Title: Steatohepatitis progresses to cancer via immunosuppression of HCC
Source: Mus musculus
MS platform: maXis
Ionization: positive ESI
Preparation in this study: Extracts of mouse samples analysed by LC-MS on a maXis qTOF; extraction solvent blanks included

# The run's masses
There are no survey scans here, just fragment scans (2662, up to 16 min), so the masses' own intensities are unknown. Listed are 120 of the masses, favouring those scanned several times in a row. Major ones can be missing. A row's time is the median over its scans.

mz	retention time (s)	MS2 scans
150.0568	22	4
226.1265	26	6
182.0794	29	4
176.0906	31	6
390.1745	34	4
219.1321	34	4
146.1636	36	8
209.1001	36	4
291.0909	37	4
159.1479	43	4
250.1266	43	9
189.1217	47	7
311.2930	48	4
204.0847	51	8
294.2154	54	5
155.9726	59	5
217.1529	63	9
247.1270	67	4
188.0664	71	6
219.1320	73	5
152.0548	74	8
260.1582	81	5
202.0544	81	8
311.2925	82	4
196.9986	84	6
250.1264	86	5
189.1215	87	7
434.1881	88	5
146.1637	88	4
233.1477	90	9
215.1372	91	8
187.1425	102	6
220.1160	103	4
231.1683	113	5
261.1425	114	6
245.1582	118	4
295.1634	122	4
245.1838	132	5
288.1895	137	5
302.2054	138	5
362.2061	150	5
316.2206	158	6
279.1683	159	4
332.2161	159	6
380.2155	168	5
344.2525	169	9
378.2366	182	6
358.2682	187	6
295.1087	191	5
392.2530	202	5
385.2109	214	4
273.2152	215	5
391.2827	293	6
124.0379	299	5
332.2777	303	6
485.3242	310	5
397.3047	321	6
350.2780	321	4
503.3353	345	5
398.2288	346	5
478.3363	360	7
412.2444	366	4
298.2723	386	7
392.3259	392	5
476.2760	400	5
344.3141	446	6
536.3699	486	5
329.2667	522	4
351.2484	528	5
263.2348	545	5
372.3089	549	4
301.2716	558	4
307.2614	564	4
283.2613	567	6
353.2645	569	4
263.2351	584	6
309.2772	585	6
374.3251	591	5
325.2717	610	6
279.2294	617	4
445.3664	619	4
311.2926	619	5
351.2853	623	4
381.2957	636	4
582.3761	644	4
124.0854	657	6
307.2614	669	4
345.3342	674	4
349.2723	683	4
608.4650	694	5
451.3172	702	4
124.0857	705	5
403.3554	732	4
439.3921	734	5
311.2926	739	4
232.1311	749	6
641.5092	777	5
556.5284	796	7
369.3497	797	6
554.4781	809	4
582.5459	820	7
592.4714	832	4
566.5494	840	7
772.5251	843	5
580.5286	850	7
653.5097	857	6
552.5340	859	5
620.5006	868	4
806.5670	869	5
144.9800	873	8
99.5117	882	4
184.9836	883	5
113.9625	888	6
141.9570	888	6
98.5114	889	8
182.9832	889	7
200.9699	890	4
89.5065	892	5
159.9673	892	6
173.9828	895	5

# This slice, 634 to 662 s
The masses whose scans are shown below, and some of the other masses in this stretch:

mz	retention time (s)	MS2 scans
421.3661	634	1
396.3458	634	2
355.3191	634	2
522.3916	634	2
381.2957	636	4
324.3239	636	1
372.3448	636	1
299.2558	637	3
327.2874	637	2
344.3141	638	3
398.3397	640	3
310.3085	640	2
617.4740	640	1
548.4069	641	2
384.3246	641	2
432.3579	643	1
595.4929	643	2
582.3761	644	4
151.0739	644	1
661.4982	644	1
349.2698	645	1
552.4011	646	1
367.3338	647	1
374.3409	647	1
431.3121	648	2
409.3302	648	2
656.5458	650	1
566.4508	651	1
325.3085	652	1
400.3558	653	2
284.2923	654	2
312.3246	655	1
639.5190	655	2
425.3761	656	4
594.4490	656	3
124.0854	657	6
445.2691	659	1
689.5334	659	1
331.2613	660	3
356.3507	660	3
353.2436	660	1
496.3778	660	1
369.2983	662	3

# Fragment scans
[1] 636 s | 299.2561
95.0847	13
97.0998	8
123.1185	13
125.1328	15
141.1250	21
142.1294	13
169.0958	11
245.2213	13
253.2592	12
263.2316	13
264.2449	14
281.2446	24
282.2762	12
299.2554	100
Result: Mass differences fit H2O to 281.2446. Best ion formula, uncertain: C18H35O3+.

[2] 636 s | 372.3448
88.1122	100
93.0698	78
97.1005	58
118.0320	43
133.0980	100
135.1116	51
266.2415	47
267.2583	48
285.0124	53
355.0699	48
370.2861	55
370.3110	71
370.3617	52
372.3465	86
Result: Best ion formula, uncertain: C22H46NO3+. Some main peaks are unassigned, so the spectrum may be mixed.

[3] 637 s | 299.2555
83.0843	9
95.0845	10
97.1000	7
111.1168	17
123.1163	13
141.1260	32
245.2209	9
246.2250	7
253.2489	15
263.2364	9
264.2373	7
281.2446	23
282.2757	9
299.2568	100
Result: Ion formula C18H35O3+; adduct and structure open. Estimated probability 1.00.

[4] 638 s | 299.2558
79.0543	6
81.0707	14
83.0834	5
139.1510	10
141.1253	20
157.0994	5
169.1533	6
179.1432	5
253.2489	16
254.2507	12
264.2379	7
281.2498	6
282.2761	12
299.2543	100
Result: Mass differences fit CH2O2 to 253.2489. Best ion formula, uncertain: C18H35O3+.

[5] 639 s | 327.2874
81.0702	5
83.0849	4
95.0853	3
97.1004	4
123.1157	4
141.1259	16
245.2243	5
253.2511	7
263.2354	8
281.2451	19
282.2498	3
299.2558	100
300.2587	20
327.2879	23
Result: C20H39O3+; most likely C20H38O3 as [M+H]+. No structure assigned. Estimated probability 0.99.
Possible structures for C20H38O3 [M+H]+ (probability): ethyl 10-oxooctadecanoate, CCCCCCCCC(=O)CCCCCCCCC(=O)OCC 0.25 | not listed 0.75

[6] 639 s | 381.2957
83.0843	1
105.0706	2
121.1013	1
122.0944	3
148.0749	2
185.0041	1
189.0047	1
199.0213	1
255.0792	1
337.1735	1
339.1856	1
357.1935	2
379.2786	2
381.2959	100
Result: Best ion formula, uncertain: C21H42NaO4+. This scan alone may not settle the call.

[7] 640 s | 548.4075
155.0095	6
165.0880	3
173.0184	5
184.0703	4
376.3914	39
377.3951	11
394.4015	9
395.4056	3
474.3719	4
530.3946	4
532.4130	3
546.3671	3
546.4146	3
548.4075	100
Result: Mass differences fit H2O to 530.3946. Probably LPE O-24:2, C29H58NO6P, as [M+H]+. Estimated probability 0.78.

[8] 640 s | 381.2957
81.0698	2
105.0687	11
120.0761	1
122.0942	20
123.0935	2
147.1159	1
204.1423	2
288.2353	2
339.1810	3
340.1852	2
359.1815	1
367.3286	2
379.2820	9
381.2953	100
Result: Best ion formula, uncertain: C21H42NaO4+. Another ion of the same compound would help confirm this.

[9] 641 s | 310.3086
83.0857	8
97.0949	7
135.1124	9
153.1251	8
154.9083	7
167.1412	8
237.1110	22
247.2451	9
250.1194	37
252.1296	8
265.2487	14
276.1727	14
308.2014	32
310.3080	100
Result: Mass differences fit C2H7N to 265.2487. Ion formula C20H40NO+; adduct and structure open. This scan alone may not settle the call.

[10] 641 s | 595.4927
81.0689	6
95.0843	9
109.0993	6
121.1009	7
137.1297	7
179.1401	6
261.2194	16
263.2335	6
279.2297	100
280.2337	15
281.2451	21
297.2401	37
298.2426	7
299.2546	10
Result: C36H67O6+; most likely C36H66O6 as [M+H]+. No structure assigned. Estimated probability 0.75.
Possible structures for C36H66O6 [M+H]+ (probability): CCCCCCC(O)CC1OC1CCCCCCCC(=O)OC(CC=CCCCCCCCC(=O)O)CCCCCC 0.07 | not listed 0.93

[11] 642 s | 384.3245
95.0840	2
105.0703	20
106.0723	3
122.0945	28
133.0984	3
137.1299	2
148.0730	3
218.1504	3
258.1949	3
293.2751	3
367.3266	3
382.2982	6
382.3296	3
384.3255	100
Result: A weak lead: FA 18:2 amide of phenethylamine, C26H41NO, [M+H]+. Estimated probability 0.50.

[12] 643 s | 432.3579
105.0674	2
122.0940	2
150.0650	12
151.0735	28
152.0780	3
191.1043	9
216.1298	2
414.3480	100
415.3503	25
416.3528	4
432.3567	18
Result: Mass differences fit H2O to 414.3480. Tentative formulas, best first: C26H46N3O2+, score 0.49.

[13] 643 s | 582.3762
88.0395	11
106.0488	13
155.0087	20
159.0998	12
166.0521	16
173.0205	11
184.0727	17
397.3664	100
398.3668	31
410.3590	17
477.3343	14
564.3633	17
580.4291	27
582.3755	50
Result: Mass differences fit H2O to 564.3633. A weak lead: LPS 22:0, C28H56NO9P, [M+H]+. Estimated probability 0.64.

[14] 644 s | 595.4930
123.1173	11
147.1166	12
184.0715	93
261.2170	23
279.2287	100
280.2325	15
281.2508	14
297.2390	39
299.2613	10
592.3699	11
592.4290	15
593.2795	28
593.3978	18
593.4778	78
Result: Fragments with one fitting formula: 123.1173 C9H15+.

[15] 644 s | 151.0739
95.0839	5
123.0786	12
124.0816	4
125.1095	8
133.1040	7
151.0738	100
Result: Mass differences fit CO to 123.0786. C9H11O2+; most likely C9H10O2 as [M+H]+. No structure assigned.

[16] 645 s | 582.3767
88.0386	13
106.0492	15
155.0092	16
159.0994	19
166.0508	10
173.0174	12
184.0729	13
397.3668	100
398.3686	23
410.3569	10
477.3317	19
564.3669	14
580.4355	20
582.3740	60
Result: Mass differences fit H2O to 564.3669. A weak lead: LPS 22:0, C28H56NO9P, [M+H]+. Estimated probability 0.62.

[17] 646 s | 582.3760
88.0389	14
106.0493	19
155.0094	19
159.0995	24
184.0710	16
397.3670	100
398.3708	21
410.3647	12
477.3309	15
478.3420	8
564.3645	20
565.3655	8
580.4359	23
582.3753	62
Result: Mass differences fit H2O to 564.3645. Probably LPS 22:0, C28H56NO9P, as [M+H]+. This scan alone may not settle the call. Estimated probability 0.75.

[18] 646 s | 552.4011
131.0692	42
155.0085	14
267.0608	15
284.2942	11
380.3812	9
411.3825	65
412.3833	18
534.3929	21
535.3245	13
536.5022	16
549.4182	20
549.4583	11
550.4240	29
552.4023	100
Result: Mass differences fit H2O to 534.3929, C2H8NO4P to 411.3825. Best ion formula, uncertain: C28H59NO7P+. Estimated probability 0.79.

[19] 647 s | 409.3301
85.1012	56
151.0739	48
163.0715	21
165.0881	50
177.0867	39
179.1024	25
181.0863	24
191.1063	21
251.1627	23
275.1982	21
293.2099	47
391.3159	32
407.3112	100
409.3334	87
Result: Mass differences fit H2O to 391.3159. Fragments with one fitting formula: 85.1012 C6H13+.

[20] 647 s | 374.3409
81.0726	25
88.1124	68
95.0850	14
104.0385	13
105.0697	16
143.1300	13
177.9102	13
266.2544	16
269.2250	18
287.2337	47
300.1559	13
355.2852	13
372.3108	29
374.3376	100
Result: Fragments with one fitting formula: 95.0850 C7H11+, 88.1124 C5H14N+.

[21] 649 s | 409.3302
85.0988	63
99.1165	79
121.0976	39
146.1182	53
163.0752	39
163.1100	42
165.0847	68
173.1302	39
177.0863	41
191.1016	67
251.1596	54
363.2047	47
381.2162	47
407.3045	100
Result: Best ion formula, uncertain: C25H45O4+. This scan alone may not settle the call.

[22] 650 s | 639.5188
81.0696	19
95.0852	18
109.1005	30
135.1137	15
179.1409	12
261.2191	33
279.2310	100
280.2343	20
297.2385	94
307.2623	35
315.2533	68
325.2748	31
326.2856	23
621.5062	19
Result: Mass differences fit H2O to 621.5062. Fragments with one fitting formula: 95.0852 C7H11+, 81.0696 C6H9+.

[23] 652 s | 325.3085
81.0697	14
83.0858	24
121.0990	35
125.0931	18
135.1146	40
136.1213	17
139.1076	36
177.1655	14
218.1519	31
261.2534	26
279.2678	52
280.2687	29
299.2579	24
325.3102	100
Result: Mass differences fit C2H6O to 279.2678. A weak lead: FA 19:1 ethyl ester, C21H40O2, [M+H]+.

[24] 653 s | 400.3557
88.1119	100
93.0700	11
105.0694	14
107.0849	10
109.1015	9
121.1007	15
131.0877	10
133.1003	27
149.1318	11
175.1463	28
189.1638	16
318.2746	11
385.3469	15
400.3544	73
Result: Likely amylamine-C22:5, CCC=CCC=CCC=CCC=CCC=CCCCCCC(=O)NCCCCC or a close isomer (C27H45NO, [M+H]+). Estimated probability 0.75.
Possible structures for C27H45NO [M+H]+ (probability): amylamine-C22:5, CCC=CCC=CCC=CCC=CCC=CCCCCCC(=O)NCCCCC 0.43 | not listed 0.57

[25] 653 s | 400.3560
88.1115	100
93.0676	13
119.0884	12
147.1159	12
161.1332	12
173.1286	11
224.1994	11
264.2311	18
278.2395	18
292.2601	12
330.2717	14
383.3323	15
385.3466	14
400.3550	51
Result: Likely amylamine-C22:5, CCC=CCC=CCC=CCC=CCC=CCCCCCC(=O)NCCCCC or a close isomer (C27H45NO, [M+H]+). Estimated probability 0.75.
Possible structures for C27H45NO [M+H]+ (probability): amylamine-C22:5, CCC=CCC=CCC=CCC=CCC=CCCCCCC(=O)NCCCCC 0.43 | not listed 0.57

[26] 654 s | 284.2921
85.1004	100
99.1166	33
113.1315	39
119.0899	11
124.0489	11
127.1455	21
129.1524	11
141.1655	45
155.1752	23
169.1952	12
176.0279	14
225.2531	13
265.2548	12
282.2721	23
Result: Ion formula C18H38NO+; adduct and structure open. This scan alone may not settle the call. Estimated probability 0.95.

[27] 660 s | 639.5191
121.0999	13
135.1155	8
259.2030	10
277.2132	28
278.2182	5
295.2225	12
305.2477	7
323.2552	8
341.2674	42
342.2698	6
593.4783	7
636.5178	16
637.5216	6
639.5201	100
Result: Mass differences fit C2H6O to 593.4783.

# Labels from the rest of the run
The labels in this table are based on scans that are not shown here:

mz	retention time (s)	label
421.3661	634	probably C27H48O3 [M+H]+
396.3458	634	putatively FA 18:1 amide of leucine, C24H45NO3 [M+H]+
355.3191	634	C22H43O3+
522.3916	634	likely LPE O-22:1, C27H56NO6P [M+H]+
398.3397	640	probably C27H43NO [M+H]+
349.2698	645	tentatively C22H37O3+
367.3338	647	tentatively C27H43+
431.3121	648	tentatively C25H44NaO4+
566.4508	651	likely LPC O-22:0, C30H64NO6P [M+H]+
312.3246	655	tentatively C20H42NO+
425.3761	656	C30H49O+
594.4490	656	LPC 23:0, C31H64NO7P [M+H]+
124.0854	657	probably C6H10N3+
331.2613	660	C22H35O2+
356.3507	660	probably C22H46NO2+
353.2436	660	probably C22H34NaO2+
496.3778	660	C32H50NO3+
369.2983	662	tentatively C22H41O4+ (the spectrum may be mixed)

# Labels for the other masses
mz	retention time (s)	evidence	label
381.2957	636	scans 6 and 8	tentatively C21H42NaO4+
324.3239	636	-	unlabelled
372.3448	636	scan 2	tentatively C22H46NO3+ (the spectrum may be mixed)
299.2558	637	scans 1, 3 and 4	tentatively C18H35O3+
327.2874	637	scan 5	probably C20H38O3 [M+H]+
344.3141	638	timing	probably [M+NH4]+ of the molecule that gives 327.2874 (C20H38O3)
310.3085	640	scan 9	probably C20H40NO+
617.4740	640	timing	probably [M+Na]+ of the molecule that gives 595.4929 (C36H66O6)
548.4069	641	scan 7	likely LPE O-24:2, C29H58NO6P [M+H]+
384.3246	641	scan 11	tentatively FA 18:2 amide of phenethylamine, C26H41NO [M+H]+
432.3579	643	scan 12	unlabelled
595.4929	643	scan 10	probably C36H66O6 [M+H]+
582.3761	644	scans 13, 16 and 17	likely LPS 22:0, C28H56NO9P [M+H]+
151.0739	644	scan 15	probably C9H10O2 [M+H]+
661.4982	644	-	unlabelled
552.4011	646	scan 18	tentatively C28H59NO7P+
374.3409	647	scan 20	unlabelled
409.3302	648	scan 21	tentatively C25H45O4+
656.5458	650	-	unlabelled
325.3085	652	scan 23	tentatively FA 19:1 ethyl ester, C21H40O2 [M+H]+
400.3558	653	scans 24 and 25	likely amylamine-C22:5 or an isomer, C27H45NO [M+H]+
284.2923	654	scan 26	probably C18H38NO+
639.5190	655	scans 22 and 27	unlabelled
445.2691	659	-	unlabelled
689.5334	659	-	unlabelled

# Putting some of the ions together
- At 637 s, 2 masses probably come from one molecule, C20H38O3: 327.2874 [M+H]+ and 344.3141 [M+NH4]+.
- At 643 s, 2 masses probably come from one molecule, C36H66O6: 595.4929 [M+H]+ and 617.4740 [M+Na]+.